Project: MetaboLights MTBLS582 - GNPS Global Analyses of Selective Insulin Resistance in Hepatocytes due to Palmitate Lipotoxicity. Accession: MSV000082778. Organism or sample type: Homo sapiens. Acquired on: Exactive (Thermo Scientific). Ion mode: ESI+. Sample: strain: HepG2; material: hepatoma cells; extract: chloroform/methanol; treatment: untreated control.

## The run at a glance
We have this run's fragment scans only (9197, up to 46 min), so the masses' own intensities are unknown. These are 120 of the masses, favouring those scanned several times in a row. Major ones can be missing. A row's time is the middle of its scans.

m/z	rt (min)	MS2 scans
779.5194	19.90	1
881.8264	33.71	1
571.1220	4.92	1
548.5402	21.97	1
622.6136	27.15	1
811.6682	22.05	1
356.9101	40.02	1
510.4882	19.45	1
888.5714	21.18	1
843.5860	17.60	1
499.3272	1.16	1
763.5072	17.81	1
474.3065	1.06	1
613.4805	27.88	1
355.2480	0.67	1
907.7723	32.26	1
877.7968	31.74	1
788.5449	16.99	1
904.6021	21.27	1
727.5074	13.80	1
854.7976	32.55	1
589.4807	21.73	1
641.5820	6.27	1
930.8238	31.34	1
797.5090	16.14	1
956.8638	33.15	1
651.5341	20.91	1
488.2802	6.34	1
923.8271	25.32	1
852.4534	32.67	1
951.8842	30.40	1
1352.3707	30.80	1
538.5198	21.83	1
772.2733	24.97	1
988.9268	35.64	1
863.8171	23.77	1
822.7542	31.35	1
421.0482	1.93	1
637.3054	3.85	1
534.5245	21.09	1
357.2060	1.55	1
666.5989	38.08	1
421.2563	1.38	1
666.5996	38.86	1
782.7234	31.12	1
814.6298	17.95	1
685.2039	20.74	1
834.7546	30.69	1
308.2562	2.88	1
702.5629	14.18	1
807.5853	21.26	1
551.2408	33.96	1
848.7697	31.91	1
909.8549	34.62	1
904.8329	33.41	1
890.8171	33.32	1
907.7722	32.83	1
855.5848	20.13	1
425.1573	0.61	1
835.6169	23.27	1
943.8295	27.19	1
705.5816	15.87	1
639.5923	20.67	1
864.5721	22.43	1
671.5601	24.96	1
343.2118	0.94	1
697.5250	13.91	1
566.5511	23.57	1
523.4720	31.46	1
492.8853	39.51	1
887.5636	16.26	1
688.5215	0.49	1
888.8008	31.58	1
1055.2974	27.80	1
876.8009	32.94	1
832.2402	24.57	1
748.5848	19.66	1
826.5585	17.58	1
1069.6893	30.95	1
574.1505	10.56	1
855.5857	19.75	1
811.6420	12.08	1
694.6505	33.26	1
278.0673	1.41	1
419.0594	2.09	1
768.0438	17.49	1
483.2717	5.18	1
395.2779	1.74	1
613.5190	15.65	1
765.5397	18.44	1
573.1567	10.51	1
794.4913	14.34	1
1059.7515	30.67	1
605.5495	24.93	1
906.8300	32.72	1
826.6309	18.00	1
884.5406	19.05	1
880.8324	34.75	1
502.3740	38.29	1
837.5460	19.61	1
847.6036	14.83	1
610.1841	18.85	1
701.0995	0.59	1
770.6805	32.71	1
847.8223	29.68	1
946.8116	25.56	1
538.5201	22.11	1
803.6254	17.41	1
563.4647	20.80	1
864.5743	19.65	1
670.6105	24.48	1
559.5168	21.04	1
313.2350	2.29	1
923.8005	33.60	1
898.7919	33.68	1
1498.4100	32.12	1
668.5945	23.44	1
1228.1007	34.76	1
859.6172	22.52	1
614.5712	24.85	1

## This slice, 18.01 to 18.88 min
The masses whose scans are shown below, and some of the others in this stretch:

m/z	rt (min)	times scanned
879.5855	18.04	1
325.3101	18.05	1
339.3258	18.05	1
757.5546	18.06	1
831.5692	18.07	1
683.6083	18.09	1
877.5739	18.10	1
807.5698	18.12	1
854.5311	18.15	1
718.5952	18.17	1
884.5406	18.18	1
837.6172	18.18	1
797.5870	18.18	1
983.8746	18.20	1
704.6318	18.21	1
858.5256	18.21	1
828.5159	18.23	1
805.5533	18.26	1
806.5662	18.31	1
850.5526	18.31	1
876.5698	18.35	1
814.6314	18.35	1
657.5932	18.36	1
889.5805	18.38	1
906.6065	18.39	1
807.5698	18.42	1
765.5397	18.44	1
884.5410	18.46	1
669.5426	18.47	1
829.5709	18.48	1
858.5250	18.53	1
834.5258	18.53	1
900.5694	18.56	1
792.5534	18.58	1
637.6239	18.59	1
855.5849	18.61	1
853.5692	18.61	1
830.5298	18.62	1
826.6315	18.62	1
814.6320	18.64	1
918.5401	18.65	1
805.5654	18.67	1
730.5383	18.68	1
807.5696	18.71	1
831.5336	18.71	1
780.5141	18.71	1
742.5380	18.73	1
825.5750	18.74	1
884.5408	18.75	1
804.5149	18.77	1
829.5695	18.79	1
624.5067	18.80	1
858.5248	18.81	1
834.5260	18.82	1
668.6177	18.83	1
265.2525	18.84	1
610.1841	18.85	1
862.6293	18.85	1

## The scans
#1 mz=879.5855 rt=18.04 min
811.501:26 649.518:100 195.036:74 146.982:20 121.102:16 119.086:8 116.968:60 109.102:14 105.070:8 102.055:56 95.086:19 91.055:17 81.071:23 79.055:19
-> Low-mass fragments fit 121.102 C9H13+, 119.086 C9H11+, 109.102 C8H13+, 105.070 C8H9+, 102.055 C4H8NO2+, 95.086 C7H11+, 91.055 C7H7+, 81.071 C6H9+, 79.055 C6H7+. Often a marker: 91.055 (benzyl or tropylium); isomers are possible. No confident formula. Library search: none.

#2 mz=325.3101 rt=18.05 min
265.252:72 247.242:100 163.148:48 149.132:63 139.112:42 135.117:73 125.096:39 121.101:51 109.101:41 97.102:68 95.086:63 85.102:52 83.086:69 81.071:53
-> Composition C21H41O2+; not identified further. Class: Fatty Acyls.
Peak assignments: 163.148: C12H19+ | 149.132: C11H17+ | 139.112: C9H15O+ | 135.117: C10H15+ | 125.096: C8H13O+ | 121.101: C9H13+ | 109.101: C8H13+ | 97.102: C7H13+ | 95.086: C7H11+ | 85.102: C6H13+ | 83.086: C6H11+ | 81.071: C6H9+

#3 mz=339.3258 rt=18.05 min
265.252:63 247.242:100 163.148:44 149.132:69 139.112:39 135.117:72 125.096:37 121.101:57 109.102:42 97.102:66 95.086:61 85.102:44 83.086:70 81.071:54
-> Composition C22H43O2+; not identified further. Class: Fatty Acyls.
Peak assignments: 163.148: C12H19+ | 149.132: C11H17+ | 139.112: C9H15O+ | 135.117: C10H15+ | 125.096: C8H13O+ | 121.101: C9H13+ | 109.102: C8H13+ | 97.102: C7H13+ | 95.086: C7H11+ | 85.102: C6H13+ | 83.086: C6H11+ | 81.071: C6H9+

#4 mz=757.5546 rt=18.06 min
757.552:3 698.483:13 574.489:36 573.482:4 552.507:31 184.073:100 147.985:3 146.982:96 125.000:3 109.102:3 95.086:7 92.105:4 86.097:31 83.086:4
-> Precursor loses C3H9N to 698.483. Low-mass fragments fit 95.086 C7H11+, 86.097 C5H12N+. No confident formula. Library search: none.

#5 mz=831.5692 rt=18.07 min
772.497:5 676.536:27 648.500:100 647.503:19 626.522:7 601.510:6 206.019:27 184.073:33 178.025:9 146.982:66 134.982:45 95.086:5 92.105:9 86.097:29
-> Low-mass fragments fit 95.086 C7H11+, 86.097 C5H12N+. No confident formula. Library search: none.

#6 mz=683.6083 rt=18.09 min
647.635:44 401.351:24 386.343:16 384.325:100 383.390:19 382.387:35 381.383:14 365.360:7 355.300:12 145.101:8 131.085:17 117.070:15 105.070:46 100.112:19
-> Precursor loses HCl to 647.635. Low-mass fragments fit 117.070 C9H9+, 105.070 C8H9+, 100.112 C6H14N+. No confident formula. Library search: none.

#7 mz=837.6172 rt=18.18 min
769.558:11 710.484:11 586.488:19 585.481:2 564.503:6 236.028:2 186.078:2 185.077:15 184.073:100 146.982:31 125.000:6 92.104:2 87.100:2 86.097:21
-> Precursor loses C5H8 to 769.558. Low-mass fragments fit 86.097 C5H12N+. No confident formula. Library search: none.

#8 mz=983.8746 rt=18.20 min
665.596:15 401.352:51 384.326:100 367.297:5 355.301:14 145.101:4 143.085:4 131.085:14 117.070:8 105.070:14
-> Low-mass fragments fit 131.085 C10H11+, 117.070 C9H9+, 105.070 C8H9+. No confident formula. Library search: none.

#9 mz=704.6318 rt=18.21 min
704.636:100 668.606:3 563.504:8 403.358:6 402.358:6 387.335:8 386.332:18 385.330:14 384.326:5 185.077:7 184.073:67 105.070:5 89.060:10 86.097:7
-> Low-mass fragments fit 105.070 C8H9+, 89.060 C4H9O2+, 86.097 C5H12N+. Formula candidates: C41H87NO5P+, score 0.20. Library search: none.

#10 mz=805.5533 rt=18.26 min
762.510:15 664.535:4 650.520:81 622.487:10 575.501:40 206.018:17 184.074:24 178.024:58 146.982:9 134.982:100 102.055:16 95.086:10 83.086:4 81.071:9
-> Low-mass fragments fit 102.055 C4H8NO2+, 95.086 C7H11+, 81.071 C6H9+. No confident formula. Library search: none.

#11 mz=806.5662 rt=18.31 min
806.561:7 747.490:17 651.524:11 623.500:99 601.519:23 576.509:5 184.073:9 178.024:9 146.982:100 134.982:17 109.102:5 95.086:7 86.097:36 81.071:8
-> Best ion formula, uncertain: C44H82NNaO8P+. Class: Glycerophospholipids.
Peak assignments: 806.561: C44H82NNaO8P+ precursor | 601.519: C37H70NaO4+ | 178.024: C3H10NNaO4P+ | 146.982: C2H5NaO4P+ | 134.982: CH5NaO4P+ | 109.102: C8H13+ | 95.086: C7H11+ | 86.097: C5H12N+ | 81.071: C6H9+

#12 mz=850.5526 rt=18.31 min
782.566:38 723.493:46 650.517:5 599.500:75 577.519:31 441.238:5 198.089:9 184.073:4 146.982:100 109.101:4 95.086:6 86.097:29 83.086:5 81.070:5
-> Low-mass fragments fit 95.086 C7H11+, 86.097 C5H12N+, 83.086 C6H11+. No confident formula. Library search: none.

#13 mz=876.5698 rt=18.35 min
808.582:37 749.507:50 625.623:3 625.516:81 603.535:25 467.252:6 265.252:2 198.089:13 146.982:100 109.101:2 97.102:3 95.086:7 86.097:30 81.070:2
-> Low-mass fragments fit 95.086 C7H11+, 86.097 C5H12N+. Often a marker: 86.097 (leucine or isoleucine immonium); isomers are possible. No confident formula. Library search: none.

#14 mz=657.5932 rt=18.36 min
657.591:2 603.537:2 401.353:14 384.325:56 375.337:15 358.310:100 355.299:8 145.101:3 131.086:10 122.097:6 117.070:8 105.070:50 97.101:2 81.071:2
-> Best ion formula, uncertain: C42H77N2O3+.

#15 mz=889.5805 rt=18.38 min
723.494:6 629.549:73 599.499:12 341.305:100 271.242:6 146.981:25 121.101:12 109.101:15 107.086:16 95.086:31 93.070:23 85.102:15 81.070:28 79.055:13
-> Composition C47H86O13P+; not identified further.

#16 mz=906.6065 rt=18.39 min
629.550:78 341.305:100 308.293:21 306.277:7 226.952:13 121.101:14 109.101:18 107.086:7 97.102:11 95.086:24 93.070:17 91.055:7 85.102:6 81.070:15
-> [M+NH4]+ of PI 38:3, C47H85O13P (rule-based lipid annotation).
Peak assignments: 121.101: C9H13+ | 109.101: C8H13+ | 107.086: C8H11+ | 97.102: C7H13+ | 95.086: C7H11+ | 93.070: C7H9+ | 91.055: C7H7+ | 85.102: C6H13+ | 81.070: C6H9+

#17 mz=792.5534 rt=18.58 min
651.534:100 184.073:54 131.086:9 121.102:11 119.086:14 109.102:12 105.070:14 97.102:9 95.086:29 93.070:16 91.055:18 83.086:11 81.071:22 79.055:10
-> Composition C45H79NO8P+; not identified further. Class: Glycerophospholipids.
Peak assignments: 184.073: C5H15NO4P+ | 131.086: C10H11+ | 121.102: C9H13+ | 119.086: C9H11+ | 109.102: C8H13+ | 105.070: C8H9+ | 97.102: C7H13+ | 95.086: C7H11+ | 93.070: C7H9+ | 91.055: C7H7+ | 83.086: C6H11+ | 81.071: C6H9+ | 79.055: C6H7+

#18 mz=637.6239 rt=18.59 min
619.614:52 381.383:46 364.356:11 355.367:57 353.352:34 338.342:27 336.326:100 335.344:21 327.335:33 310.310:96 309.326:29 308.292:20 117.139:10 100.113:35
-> Best ion formula, uncertain: C40H81N2O3+.

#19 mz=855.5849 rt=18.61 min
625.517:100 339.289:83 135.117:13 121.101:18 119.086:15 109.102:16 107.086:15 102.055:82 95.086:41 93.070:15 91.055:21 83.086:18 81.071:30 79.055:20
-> Likely the lipid PS 40:5 (C46H80NO10P, [M+NH4]+).
Peak assignments: 135.117: C10H15+ | 121.101: C9H13+ | 119.086: C9H11+ | 109.102: C8H13+ | 107.086: C8H11+ | 102.055: C4H8NO2+ | 95.086: C7H11+ | 93.070: C7H9+ | 91.055: C7H7+ | 83.086: C6H11+ | 81.071: C6H9+ | 79.055: C6H7+

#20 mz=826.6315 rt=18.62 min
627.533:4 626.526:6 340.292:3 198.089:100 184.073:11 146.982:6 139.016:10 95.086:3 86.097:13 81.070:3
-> Best ion formula, uncertain: C47H89NO8P+.
Peak assignments: 198.089: C6H17NO4P+ | 139.016: C3H8O4P+ | 86.097: C5H12N+

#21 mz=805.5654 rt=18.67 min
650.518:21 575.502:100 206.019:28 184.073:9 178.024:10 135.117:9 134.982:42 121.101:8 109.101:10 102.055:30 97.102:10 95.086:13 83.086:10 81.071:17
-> Low-mass fragments fit 121.101 C9H13+, 109.101 C8H13+, 102.055 C4H8NO2+, 97.102 C7H13+, 95.086 C7H11+, 83.086 C6H11+, 81.071 C6H9+. No confident formula. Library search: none.

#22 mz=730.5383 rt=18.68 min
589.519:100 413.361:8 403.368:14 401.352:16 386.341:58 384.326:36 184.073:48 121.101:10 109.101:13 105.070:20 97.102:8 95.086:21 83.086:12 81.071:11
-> Composition C40H77NO8P+; not identified further. Class: Glycerophospholipids.
Peak assignments: 384.326: C26H42NO+ | 184.073: C5H15NO4P+ | 121.101: C9H13+ | 109.101: C8H13+ | 105.070: C8H9+ | 97.102: C7H13+ | 95.086: C7H11+ | 83.086: C6H11+ | 81.071: C6H9+

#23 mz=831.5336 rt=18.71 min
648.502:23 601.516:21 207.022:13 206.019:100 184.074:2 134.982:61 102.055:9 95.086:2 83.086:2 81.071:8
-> Low-mass fragments fit 102.055 C4H8NO2+, 81.071 C6H9+. No confident formula. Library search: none.

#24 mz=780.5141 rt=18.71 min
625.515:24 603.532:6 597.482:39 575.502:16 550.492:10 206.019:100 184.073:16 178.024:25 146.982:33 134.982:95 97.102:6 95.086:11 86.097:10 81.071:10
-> Low-mass fragments fit 97.102 C7H13+, 95.086 C7H11+, 86.097 C5H12N+, 81.071 C6H9+. No confident formula. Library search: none.

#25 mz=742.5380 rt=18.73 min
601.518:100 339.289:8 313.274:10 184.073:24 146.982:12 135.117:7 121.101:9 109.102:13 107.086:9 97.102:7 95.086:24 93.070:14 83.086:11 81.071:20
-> Composition C41H77NO8P+; not identified further.

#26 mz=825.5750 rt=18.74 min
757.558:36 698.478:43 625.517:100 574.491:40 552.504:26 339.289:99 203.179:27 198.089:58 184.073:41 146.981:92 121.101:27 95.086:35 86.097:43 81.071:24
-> Low-mass fragments fit 121.101 C9H13+, 95.086 C7H11+, 86.097 C5H12N+, 81.071 C6H9+. No confident formula. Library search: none.

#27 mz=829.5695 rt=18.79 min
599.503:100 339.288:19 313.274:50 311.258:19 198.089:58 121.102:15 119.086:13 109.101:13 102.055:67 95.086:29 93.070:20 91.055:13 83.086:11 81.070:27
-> A weak lead: PS 38:4, C44H78NO10P, [M+NH4]+.
Peak assignments: 599.503: C34H67N2O6+ | 311.258: C19H35O3+ | 198.089: C6H17NO4P+ | 121.102: C9H13+ | 119.086: C9H11+ | 109.101: C8H13+ | 102.055: C4H8NO2+ | 95.086: C7H11+ | 93.070: C7H9+ | 91.055: C7H7+ | 83.086: C6H11+ | 81.070: C6H9+

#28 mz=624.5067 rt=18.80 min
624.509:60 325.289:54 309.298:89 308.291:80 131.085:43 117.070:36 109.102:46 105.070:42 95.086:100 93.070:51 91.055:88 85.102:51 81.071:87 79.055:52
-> Low-mass fragments fit 131.085 C10H11+, 117.070 C9H9+, 109.102 C8H13+, 105.070 C8H9+, 95.086 C7H11+, 93.070 C7H9+, 91.055 C7H7+, 85.102 C6H13+, 81.071 C6H9+, 79.055 C6H7+. Often a marker: 91.055 (benzyl or tropylium); isomers are possible. No confident formula. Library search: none.

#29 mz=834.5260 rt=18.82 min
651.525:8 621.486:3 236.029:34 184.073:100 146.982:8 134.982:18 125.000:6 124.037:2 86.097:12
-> Comes out with scan 27, and together they fit one molecule, C44H78NO10P, as [M+NH4]+ there and [M+Na]+ here. The ion is then C44H78NNaO10P+.
Peak assignments: 146.982: C2H5NaO4P+ | 134.982: CH5NaO4P+ | 86.097: C5H12N+

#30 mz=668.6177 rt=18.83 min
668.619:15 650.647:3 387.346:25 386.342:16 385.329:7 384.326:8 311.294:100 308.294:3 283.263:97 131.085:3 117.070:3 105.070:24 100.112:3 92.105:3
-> Ion C41H82NO5+, likely [M]+ of C41H82NO5; structure open.

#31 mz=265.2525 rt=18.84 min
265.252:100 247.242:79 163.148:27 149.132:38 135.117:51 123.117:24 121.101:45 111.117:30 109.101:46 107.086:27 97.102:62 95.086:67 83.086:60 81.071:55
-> Composition C18H33O+; not identified further. Class: Fatty Acyls.
Peak assignments: 265.252: C18H33O+ precursor | 163.148: C12H19+ | 149.132: C11H17+ | 135.117: C10H15+ | 123.117: C9H15+ | 121.101: C9H13+ | 111.117: C8H15+ | 109.101: C8H13+ | 107.086: C8H11+ | 97.102: C7H13+ | 95.086: C7H11+ | 83.086: C6H11+ | 81.071: C6H9+

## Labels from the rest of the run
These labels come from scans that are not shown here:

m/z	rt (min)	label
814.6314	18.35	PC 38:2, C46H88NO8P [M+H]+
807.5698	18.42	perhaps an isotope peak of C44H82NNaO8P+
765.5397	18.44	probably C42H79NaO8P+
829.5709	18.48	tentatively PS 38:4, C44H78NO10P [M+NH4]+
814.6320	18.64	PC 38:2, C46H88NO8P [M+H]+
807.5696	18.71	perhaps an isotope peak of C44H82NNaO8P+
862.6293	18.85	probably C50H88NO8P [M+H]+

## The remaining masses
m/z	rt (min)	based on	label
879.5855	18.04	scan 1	not assigned
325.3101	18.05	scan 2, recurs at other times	C21H41O2+ (perhaps background, or a peak's tail)
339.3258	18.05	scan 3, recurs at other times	C22H43O2+ (perhaps background, or a peak's tail)
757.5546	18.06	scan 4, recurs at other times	not assigned (perhaps background, or a peak's tail)
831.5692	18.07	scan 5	not assigned
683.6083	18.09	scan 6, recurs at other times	not assigned (perhaps background, or a peak's tail)
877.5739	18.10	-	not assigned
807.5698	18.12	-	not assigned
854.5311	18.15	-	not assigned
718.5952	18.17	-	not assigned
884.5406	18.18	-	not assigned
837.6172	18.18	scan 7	not assigned
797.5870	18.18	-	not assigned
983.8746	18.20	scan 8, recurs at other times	not assigned (perhaps background, or a peak's tail)
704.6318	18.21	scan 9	not assigned
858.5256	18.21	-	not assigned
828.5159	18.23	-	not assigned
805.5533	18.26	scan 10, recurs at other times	not assigned (perhaps background, or a peak's tail)
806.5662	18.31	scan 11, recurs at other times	tentatively C44H82NNaO8P+ (perhaps background, or a peak's tail)
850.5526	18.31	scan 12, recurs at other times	not assigned (perhaps background, or a peak's tail)
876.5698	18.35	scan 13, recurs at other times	not assigned (perhaps background, or a peak's tail)
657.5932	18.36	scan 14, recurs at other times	tentatively C42H77N2O3+ (perhaps background, or a peak's tail)
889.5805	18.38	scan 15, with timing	probably [M+H]+ of the molecule that gives 906.6065 (PI 38:3)
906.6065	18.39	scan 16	PI 38:3, C47H85O13P [M+NH4]+
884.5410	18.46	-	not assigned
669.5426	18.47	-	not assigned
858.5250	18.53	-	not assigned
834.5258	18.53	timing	probably [M+Na]+ of the molecule that gives 829.5709 (tentatively PS 38:4)
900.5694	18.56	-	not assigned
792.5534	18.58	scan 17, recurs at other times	C45H79NO8P+ (perhaps background, or a peak's tail)
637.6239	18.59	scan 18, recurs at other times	tentatively C40H81N2O3+ (perhaps background, or a peak's tail)
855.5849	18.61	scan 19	likely PS 40:5, C46H80NO10P [M+NH4]+
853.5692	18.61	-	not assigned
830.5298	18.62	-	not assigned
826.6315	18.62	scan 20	tentatively C47H89NO8P+
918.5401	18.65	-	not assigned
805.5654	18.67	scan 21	not assigned
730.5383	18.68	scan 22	C40H77NO8P+
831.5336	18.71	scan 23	not assigned
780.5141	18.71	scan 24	not assigned
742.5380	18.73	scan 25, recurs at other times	probably C41H77NO8P+ (perhaps background, or a peak's tail)
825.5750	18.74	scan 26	not assigned
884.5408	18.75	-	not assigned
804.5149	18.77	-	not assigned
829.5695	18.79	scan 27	tentatively PS 38:4, C44H78NO10P [M+NH4]+
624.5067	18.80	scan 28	not assigned
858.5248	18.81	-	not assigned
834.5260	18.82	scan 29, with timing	probably [M+Na]+ of the molecule that gives 829.5695 (tentatively PS 38:4)
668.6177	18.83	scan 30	probably C41H82NO5 [M]+
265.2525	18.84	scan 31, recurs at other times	C18H33O+ (perhaps background, or a peak's tail)
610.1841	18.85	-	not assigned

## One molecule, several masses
- At 18.39 min, 2 masses probably come from one molecule, PI 38:3 (C47H85O13P): 906.6065 [M+NH4]+ and 889.5805 [M+H]+.
- At 18.48 min, 2 masses probably come from one molecule, tentatively PS 38:4 (C44H78NO10P): 829.5709 [M+NH4]+ and 834.5258 [M+Na]+.
- At 18.79 min, 2 masses probably come from one molecule, tentatively PS 38:4 (C44H78NO10P): 829.5695 [M+NH4]+ and 834.5260 [M+Na]+.